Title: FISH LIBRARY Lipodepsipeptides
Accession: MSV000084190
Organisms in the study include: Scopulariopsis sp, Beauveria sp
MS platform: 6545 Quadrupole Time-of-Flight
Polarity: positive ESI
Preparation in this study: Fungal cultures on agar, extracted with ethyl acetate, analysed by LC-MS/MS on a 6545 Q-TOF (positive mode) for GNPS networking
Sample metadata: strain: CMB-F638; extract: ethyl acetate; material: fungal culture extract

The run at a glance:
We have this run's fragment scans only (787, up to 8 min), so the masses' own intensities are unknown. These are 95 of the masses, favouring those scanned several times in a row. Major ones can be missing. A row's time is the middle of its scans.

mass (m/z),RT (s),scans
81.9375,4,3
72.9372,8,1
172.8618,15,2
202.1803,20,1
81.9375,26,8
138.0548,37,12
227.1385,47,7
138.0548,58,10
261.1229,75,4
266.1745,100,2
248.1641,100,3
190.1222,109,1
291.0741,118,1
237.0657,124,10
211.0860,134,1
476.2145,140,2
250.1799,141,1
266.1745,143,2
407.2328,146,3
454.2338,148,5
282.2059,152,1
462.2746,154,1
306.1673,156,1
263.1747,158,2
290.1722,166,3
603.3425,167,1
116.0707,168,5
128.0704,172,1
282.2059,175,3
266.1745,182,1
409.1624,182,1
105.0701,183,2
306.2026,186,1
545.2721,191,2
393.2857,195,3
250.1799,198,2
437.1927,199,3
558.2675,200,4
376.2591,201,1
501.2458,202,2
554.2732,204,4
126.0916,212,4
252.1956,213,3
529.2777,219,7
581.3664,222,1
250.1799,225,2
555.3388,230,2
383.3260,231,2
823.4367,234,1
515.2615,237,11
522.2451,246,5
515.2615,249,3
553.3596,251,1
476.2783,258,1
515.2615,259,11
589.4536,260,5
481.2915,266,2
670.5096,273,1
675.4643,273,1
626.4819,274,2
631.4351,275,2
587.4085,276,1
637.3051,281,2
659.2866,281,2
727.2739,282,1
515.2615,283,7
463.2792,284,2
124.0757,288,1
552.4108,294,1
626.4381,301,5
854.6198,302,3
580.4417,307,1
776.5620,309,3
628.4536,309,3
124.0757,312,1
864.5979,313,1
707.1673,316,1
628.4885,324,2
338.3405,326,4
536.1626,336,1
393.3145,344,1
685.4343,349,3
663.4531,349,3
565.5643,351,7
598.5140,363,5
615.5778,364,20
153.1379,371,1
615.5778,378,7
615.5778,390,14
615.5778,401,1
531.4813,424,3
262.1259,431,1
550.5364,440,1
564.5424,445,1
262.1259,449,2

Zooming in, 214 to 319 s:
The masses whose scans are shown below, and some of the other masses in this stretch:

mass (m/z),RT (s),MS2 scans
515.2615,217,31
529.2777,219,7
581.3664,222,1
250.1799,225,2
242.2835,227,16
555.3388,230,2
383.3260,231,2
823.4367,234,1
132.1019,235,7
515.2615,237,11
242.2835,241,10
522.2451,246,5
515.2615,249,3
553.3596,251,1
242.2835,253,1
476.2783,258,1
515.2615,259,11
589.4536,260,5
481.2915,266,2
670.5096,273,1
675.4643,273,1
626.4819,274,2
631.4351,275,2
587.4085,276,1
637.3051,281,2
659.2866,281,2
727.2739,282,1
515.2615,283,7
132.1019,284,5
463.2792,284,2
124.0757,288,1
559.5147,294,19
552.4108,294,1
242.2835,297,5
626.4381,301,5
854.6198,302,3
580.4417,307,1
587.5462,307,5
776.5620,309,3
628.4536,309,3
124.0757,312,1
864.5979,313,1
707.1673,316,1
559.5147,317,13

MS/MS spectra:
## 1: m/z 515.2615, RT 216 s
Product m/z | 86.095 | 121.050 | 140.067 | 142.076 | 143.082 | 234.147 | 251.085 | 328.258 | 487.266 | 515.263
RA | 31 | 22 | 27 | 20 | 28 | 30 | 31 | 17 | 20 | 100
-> Precursor loses CO to 487.266. Low-mass fragments fit 86.095 C5H12N+. Commonly read as 86.095 (leucine or isoleucine immonium), though other structures fit.

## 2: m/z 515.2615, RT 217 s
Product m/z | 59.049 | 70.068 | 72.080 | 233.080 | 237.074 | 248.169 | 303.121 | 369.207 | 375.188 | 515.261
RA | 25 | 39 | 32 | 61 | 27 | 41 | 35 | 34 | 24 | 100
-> Precursor loses C6H10O4 to 369.207. Low-mass fragments fit 72.080 C4H10N+, 59.049 C3H7O+.

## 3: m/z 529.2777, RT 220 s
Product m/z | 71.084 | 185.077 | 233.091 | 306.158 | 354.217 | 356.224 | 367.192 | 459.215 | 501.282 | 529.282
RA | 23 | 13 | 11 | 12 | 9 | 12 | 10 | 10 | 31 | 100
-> Precursor loses CO to 501.282. Low-mass fragments fit 71.084 C5H11+. Ranked ion formulas (unconfirmed): C31H37N4O4+, score 0.11.

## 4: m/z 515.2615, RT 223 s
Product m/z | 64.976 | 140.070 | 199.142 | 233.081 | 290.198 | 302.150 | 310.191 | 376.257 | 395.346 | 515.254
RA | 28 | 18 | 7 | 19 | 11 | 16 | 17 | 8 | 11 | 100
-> No annotation.

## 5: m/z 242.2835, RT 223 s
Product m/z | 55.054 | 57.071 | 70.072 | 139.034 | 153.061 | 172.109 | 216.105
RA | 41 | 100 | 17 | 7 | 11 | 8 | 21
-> Assigned product ions: 57.071 C4H9+, 55.054 C4H7+. Composition C16H36N+; not identified further. Estimated probability 1.00. Likely class: Organonitrogen compounds.

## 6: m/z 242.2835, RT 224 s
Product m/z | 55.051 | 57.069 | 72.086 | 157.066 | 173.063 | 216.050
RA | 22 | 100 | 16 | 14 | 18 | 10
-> Composition C16H36N+; not identified further. Estimated probability 0.96. Likely class: Organonitrogen compounds. This scan alone may not settle the call.

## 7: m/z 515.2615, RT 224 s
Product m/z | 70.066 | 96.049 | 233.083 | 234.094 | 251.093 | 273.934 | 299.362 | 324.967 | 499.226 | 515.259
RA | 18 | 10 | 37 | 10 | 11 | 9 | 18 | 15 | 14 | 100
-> Low-mass fragments fit 70.066 C4H8N+. Commonly read as 70.066 (proline immonium), though other structures fit.

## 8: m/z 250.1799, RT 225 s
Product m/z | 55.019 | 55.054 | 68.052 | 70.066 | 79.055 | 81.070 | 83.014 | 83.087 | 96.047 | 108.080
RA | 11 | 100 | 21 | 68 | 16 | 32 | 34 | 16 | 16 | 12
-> Assigned product ions: 83.087 C6H11+, 83.014 C4H3O2+, 81.070 C6H9+, 79.055 C6H7+, 70.066 C4H8N+, 55.054 C4H7+. Ion C15H24NO2+, likely [M+H]+ of C15H23NO2; structure open. Estimated probability 0.83.
Ranked candidates for C15H23NO2 [M+H]+:
- 1-(2,3-dihydro-1H-pyrrol-1-yl)-2-methyldec-8-ene-1,3-dione, CC=CCCCCC(=O)C(C)C(=O)N1C=CCC1 17%
- something else 83%

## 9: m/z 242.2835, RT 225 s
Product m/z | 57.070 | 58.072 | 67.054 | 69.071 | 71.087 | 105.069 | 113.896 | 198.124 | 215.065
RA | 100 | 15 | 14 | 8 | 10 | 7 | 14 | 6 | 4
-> Composition C16H36N+; not identified further. Estimated probability 1.00. Likely class: Organonitrogen compounds.

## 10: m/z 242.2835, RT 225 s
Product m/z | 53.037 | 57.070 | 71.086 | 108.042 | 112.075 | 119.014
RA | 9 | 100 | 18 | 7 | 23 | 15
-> Assigned ions: 71.086 C5H11+, 57.070 C4H9+. Composition C16H36N+; not identified further. Estimated probability 1.00.

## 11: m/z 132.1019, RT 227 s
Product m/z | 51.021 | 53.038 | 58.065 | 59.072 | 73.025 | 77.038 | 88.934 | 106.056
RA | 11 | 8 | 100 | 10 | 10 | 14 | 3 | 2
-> Fragment formulas: 58.065 C3H8N+, 51.021 C4H3+. Composition C6H14NO2+; not identified further. Estimated probability 1.00.
Ranked candidates:
- Alanine betaine, CC(C(=O)[O-])[N+](C)(C)C as [M+H]+ 28%
- (2-methoxy-2-oxoethyl)-trimethylazanium, COC(=O)C[N+](C)(C)C as [M]+ 6%
- Beta-alanine betaine, C[N+](C)(C)CCC(=O)[O-] as [M+H]+ 5%
- (3-hydroxy-2-oxopropyl)-trimethylazanium, C[N+](C)(C)CC(=O)CO as [M]+ 3%
- something else 58%

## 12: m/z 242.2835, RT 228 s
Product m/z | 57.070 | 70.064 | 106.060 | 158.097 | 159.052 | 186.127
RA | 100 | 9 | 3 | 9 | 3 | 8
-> Composition C16H36N+; not identified further. Estimated probability 1.00. Likely class: Organonitrogen compounds.

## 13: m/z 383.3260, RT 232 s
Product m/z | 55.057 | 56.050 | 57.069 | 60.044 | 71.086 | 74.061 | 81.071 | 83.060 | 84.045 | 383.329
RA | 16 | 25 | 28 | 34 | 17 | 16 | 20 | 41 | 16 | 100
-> Fragment formulas: 83.060 C4H7N2+, 81.071 C6H9+, 71.086 C5H11+, 60.044 C2H6NO+, 57.069 C4H9+, 56.050 C3H6N+. Ion C22H43N2O3+; neutral C22H42N2O3, RDBE 3; structure open.

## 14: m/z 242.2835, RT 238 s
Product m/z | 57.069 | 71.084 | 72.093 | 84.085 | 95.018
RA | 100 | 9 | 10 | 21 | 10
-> Fragment formulas: 71.084 C5H11+, 57.069 C4H9+. Composition C16H36N+; not identified further. Estimated probability 1.00. Likely class: Organonitrogen compounds.

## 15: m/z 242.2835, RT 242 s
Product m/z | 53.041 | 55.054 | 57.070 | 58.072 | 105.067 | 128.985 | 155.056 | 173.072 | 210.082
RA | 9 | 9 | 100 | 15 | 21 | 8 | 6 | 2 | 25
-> Assigned ions: 57.070 C4H9+, 55.054 C4H7+. Composition C16H36N+; not identified further. Estimated probability 1.00. Likely class: Organonitrogen compounds.

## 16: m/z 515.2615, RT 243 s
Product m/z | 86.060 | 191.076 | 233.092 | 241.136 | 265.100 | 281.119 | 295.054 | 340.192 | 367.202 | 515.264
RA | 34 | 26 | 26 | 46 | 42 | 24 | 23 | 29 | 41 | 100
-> Low-mass fragments fit 86.060 C4H8NO+.

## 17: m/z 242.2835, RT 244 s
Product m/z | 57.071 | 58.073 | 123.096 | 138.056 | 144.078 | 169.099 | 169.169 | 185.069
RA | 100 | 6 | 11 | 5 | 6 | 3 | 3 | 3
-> Composition C16H36N+; not identified further. Estimated probability 1.00. Likely class: Organonitrogen compounds.

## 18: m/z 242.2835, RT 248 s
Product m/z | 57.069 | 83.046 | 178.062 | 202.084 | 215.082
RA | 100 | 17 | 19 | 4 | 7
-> Composition C16H36N+; not identified further. Estimated probability 1.00. Likely class: Organonitrogen compounds.

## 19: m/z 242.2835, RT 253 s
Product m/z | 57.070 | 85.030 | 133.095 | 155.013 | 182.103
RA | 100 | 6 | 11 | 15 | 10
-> Composition C16H36N+; not identified further. Estimated probability 1.00. Likely class: Organonitrogen compounds.

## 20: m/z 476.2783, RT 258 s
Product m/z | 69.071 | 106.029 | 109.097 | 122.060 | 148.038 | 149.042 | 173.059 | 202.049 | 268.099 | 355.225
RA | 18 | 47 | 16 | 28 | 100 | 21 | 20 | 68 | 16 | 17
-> Low-mass fragments fit 69.071 C5H9+.

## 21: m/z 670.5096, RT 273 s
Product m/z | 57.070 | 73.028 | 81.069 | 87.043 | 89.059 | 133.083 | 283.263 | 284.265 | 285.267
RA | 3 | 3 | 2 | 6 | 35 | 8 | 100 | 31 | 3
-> Low-mass fragments fit 89.059 C4H9O2+, 87.043 C4H7O2+. Commonly read as 89.059 (polyethylene glycol unit), though other structures fit.

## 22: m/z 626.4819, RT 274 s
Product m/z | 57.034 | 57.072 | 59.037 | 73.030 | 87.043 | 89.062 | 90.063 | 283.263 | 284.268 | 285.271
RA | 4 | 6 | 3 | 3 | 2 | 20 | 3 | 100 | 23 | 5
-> Assigned ions: 283.263 C18H35O2+, 57.072 C4H9+, 57.034 C3H5O+. [M+NH4]+ of C32H64O10; probably CCCCCCCCCCCCCCCC(=O)OCCOCCOCCOCCOCCOCCOCCOCCO or a near isomer. Estimated probability 0.77. Likely class: Fatty Acyls.

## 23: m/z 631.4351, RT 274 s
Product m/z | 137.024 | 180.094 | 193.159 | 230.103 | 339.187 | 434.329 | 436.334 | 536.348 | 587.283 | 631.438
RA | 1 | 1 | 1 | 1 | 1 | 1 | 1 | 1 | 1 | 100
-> Appears at about the same time as scan 22, and together they fit one molecule, C32H64O10, as [M+NH4]+ there and [M+Na]+ here. That would make the ion C32H64NaO10+.

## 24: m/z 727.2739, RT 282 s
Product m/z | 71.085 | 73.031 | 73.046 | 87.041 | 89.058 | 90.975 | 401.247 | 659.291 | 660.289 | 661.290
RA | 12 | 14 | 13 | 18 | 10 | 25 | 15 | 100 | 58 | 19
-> Low-mass fragments fit 89.058 C4H9O2+, 71.085 C5H11+.

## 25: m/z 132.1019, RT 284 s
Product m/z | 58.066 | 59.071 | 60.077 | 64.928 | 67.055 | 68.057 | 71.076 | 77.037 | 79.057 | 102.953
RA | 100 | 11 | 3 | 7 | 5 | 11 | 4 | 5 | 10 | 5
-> Assigned product ions: 67.055 C5H7+, 58.066 C3H8N+. Composition C6H14NO2+; not identified further. Estimated probability 1.00.
Ranked candidates:
- Alanine betaine, CC(C(=O)[O-])[N+](C)(C)C as [M+H]+ 28%
- (2-methoxy-2-oxoethyl)-trimethylazanium, COC(=O)C[N+](C)(C)C as [M]+ 6%
- Beta-alanine betaine, C[N+](C)(C)CCC(=O)[O-] as [M+H]+ 5%
- (3-hydroxy-2-oxopropyl)-trimethylazanium, C[N+](C)(C)CC(=O)CO as [M]+ 3%
- something else 58%

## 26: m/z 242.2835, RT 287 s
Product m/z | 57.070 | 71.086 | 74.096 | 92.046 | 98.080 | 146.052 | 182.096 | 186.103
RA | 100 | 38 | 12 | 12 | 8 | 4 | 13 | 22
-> Fragments: 74.096 C4H12N+, 71.086 C5H11+, 57.070 C4H9+. Composition C16H36N+; not identified further. Estimated probability 1.00. Likely class: Organonitrogen compounds.

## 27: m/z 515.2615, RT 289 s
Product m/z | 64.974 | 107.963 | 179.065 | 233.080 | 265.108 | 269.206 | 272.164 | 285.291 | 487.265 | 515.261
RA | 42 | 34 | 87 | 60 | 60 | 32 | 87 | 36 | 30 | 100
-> Precursor loses CO to 487.265.

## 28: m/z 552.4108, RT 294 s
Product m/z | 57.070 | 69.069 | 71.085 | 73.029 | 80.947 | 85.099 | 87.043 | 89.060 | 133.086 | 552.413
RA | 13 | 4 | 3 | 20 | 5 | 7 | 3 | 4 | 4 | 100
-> Low-mass fragments fit 89.060 C4H9O2+, 85.099 C6H13+, 73.029 C3H5O2+, 69.069 C5H9+, 57.070 C4H9+. Commonly read as 89.060 (polyethylene glycol unit), though other structures fit.

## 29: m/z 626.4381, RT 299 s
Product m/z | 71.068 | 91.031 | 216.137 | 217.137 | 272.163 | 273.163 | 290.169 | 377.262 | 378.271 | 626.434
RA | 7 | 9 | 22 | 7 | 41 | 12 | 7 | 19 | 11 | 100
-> Unknown.

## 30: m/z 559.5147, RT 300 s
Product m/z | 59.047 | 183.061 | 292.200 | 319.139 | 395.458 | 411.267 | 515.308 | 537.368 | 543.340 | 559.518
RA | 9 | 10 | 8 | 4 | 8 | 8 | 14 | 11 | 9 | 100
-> Low-mass fragments fit 59.047 C3H7O+.

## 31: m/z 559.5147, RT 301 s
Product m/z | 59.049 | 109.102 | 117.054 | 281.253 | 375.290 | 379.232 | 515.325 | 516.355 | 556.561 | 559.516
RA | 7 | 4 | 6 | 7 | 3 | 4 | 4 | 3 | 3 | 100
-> Low-mass fragments fit 117.054 C5H9O3+, 109.102 C8H13+, 59.049 C3H7O+.

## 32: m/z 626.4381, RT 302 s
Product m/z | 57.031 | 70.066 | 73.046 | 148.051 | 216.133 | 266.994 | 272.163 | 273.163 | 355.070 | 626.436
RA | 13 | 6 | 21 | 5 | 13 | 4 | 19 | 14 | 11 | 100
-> Low-mass fragments fit 70.066 C4H8N+. Commonly read as 70.066 (proline immonium), though other structures fit.

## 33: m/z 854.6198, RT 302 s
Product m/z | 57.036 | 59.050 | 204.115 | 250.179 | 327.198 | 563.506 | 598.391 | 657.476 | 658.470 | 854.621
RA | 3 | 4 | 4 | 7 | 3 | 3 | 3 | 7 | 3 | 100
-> Low-mass fragments fit 59.050 C3H7O+.

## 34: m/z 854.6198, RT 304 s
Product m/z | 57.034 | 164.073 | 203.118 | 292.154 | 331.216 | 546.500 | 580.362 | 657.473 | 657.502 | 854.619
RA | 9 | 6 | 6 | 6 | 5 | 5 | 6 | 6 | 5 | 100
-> Low-mass fragments fit 57.034 C3H5O+.

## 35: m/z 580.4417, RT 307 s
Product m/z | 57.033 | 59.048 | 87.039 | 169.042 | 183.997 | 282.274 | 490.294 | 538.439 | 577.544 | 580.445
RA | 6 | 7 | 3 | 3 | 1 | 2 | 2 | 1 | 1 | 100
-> Low-mass fragments fit 59.048 C3H7O+, 57.033 C3H5O+.

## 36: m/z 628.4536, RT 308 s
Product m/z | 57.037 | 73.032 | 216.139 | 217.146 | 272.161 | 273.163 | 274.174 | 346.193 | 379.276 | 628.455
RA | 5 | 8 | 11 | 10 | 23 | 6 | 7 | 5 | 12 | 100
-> Unknown.

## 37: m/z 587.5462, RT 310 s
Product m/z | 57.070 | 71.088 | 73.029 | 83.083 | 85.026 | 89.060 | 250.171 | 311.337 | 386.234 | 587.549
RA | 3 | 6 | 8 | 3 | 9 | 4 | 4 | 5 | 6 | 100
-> Low-mass fragments fit 89.060 C4H9O2+, 73.029 C3H5O2+, 57.070 C4H9+. Commonly read as 89.060 (polyethylene glycol unit), though other structures fit.

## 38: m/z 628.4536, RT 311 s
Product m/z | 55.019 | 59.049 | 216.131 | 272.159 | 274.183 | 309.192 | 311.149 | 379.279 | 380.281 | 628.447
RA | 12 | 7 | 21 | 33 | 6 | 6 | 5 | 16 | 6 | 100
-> Low-mass fragments fit 59.049 C3H7O+, 55.019 C3H3O+.

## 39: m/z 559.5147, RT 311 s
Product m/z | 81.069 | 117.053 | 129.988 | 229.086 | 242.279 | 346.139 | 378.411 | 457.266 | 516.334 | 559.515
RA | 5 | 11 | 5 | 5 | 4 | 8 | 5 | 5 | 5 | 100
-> Low-mass fragments fit 117.053 C5H9O3+.

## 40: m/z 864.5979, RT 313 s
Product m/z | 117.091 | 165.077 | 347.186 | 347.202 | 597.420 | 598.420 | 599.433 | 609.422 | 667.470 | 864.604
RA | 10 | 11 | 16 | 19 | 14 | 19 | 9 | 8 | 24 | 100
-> Unassigned.

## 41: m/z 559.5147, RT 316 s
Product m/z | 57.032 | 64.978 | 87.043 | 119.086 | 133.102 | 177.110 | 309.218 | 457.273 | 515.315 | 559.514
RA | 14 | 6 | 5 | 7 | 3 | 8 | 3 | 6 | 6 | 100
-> Low-mass fragments fit 87.043 C4H7O2+, 57.032 C3H5O+.

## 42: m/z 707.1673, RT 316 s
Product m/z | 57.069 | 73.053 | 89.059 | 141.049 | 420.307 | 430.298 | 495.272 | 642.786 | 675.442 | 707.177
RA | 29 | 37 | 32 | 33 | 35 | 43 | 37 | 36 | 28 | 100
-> Low-mass fragments fit 89.059 C4H9O2+, 57.069 C4H9+. Commonly read as 89.059 (polyethylene glycol unit), though other structures fit.

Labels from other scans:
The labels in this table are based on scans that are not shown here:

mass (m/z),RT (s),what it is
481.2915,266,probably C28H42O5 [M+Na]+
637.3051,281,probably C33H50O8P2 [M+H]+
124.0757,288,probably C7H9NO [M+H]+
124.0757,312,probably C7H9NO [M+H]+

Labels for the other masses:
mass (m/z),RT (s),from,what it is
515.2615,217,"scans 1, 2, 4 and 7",no label
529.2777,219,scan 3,no label
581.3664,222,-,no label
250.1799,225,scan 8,probably C15H23NO2 [M+H]+
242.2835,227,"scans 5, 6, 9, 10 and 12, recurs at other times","C16H36N+ (perhaps background, or a peak's tail)"
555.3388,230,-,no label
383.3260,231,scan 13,C22H43N2O3+
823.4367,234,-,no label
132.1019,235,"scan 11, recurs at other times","C6H14NO2+ (perhaps background, or a peak's tail)"
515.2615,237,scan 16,no label
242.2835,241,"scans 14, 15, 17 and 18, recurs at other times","C16H36N+ (perhaps background, or a peak's tail)"
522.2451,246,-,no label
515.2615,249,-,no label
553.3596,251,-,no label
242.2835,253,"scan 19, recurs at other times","C16H36N+ (perhaps background, or a peak's tail)"
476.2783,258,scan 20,no label
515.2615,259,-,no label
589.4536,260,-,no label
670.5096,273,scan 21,no label
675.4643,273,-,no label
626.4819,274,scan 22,"likely CCCCCCCCCCCCCCCC(=O)OCCOCCOCCOCCOCCOCCOCCOCCO or an isomer, C32H64O10 [M+NH4]+, usually a lab contaminant"
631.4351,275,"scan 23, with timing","probably [M+Na]+ of the molecule that gives 626.4819 (C32H64O10), usually a lab contaminant"
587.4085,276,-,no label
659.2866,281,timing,probably [M+Na]+ of the molecule that gives 637.3051 (C33H50O8P2)
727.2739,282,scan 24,no label
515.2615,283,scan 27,no label
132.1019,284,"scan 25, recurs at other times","C6H14NO2+ (perhaps background, or a peak's tail)"
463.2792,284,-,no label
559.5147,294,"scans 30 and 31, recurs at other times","no label (perhaps background, or a peak's tail)"
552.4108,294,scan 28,no label
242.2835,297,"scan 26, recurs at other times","C16H36N+ (perhaps background, or a peak's tail)"
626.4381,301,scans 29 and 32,no label
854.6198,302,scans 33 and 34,no label
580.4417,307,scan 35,no label
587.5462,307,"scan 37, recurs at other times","no label (perhaps background, or a peak's tail)"
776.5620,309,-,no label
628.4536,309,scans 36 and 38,no label
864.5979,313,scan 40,no label
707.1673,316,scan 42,no label
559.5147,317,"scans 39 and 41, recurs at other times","no label (perhaps background, or a peak's tail)"

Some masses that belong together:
- At 274 s, 2 masses probably come from one molecule, likely CCCCCCCCCCCCCCCC(=O)OCCOCCOCCOCCOCCOCCOCCOCCO or an isomer (C32H64O10), usually a lab contaminant: 626.4819 [M+NH4]+ and 631.4351 [M+Na]+.
- At 281 s, 2 masses probably come from one molecule, C33H50O8P2: 637.3051 [M+H]+ and 659.2866 [M+Na]+.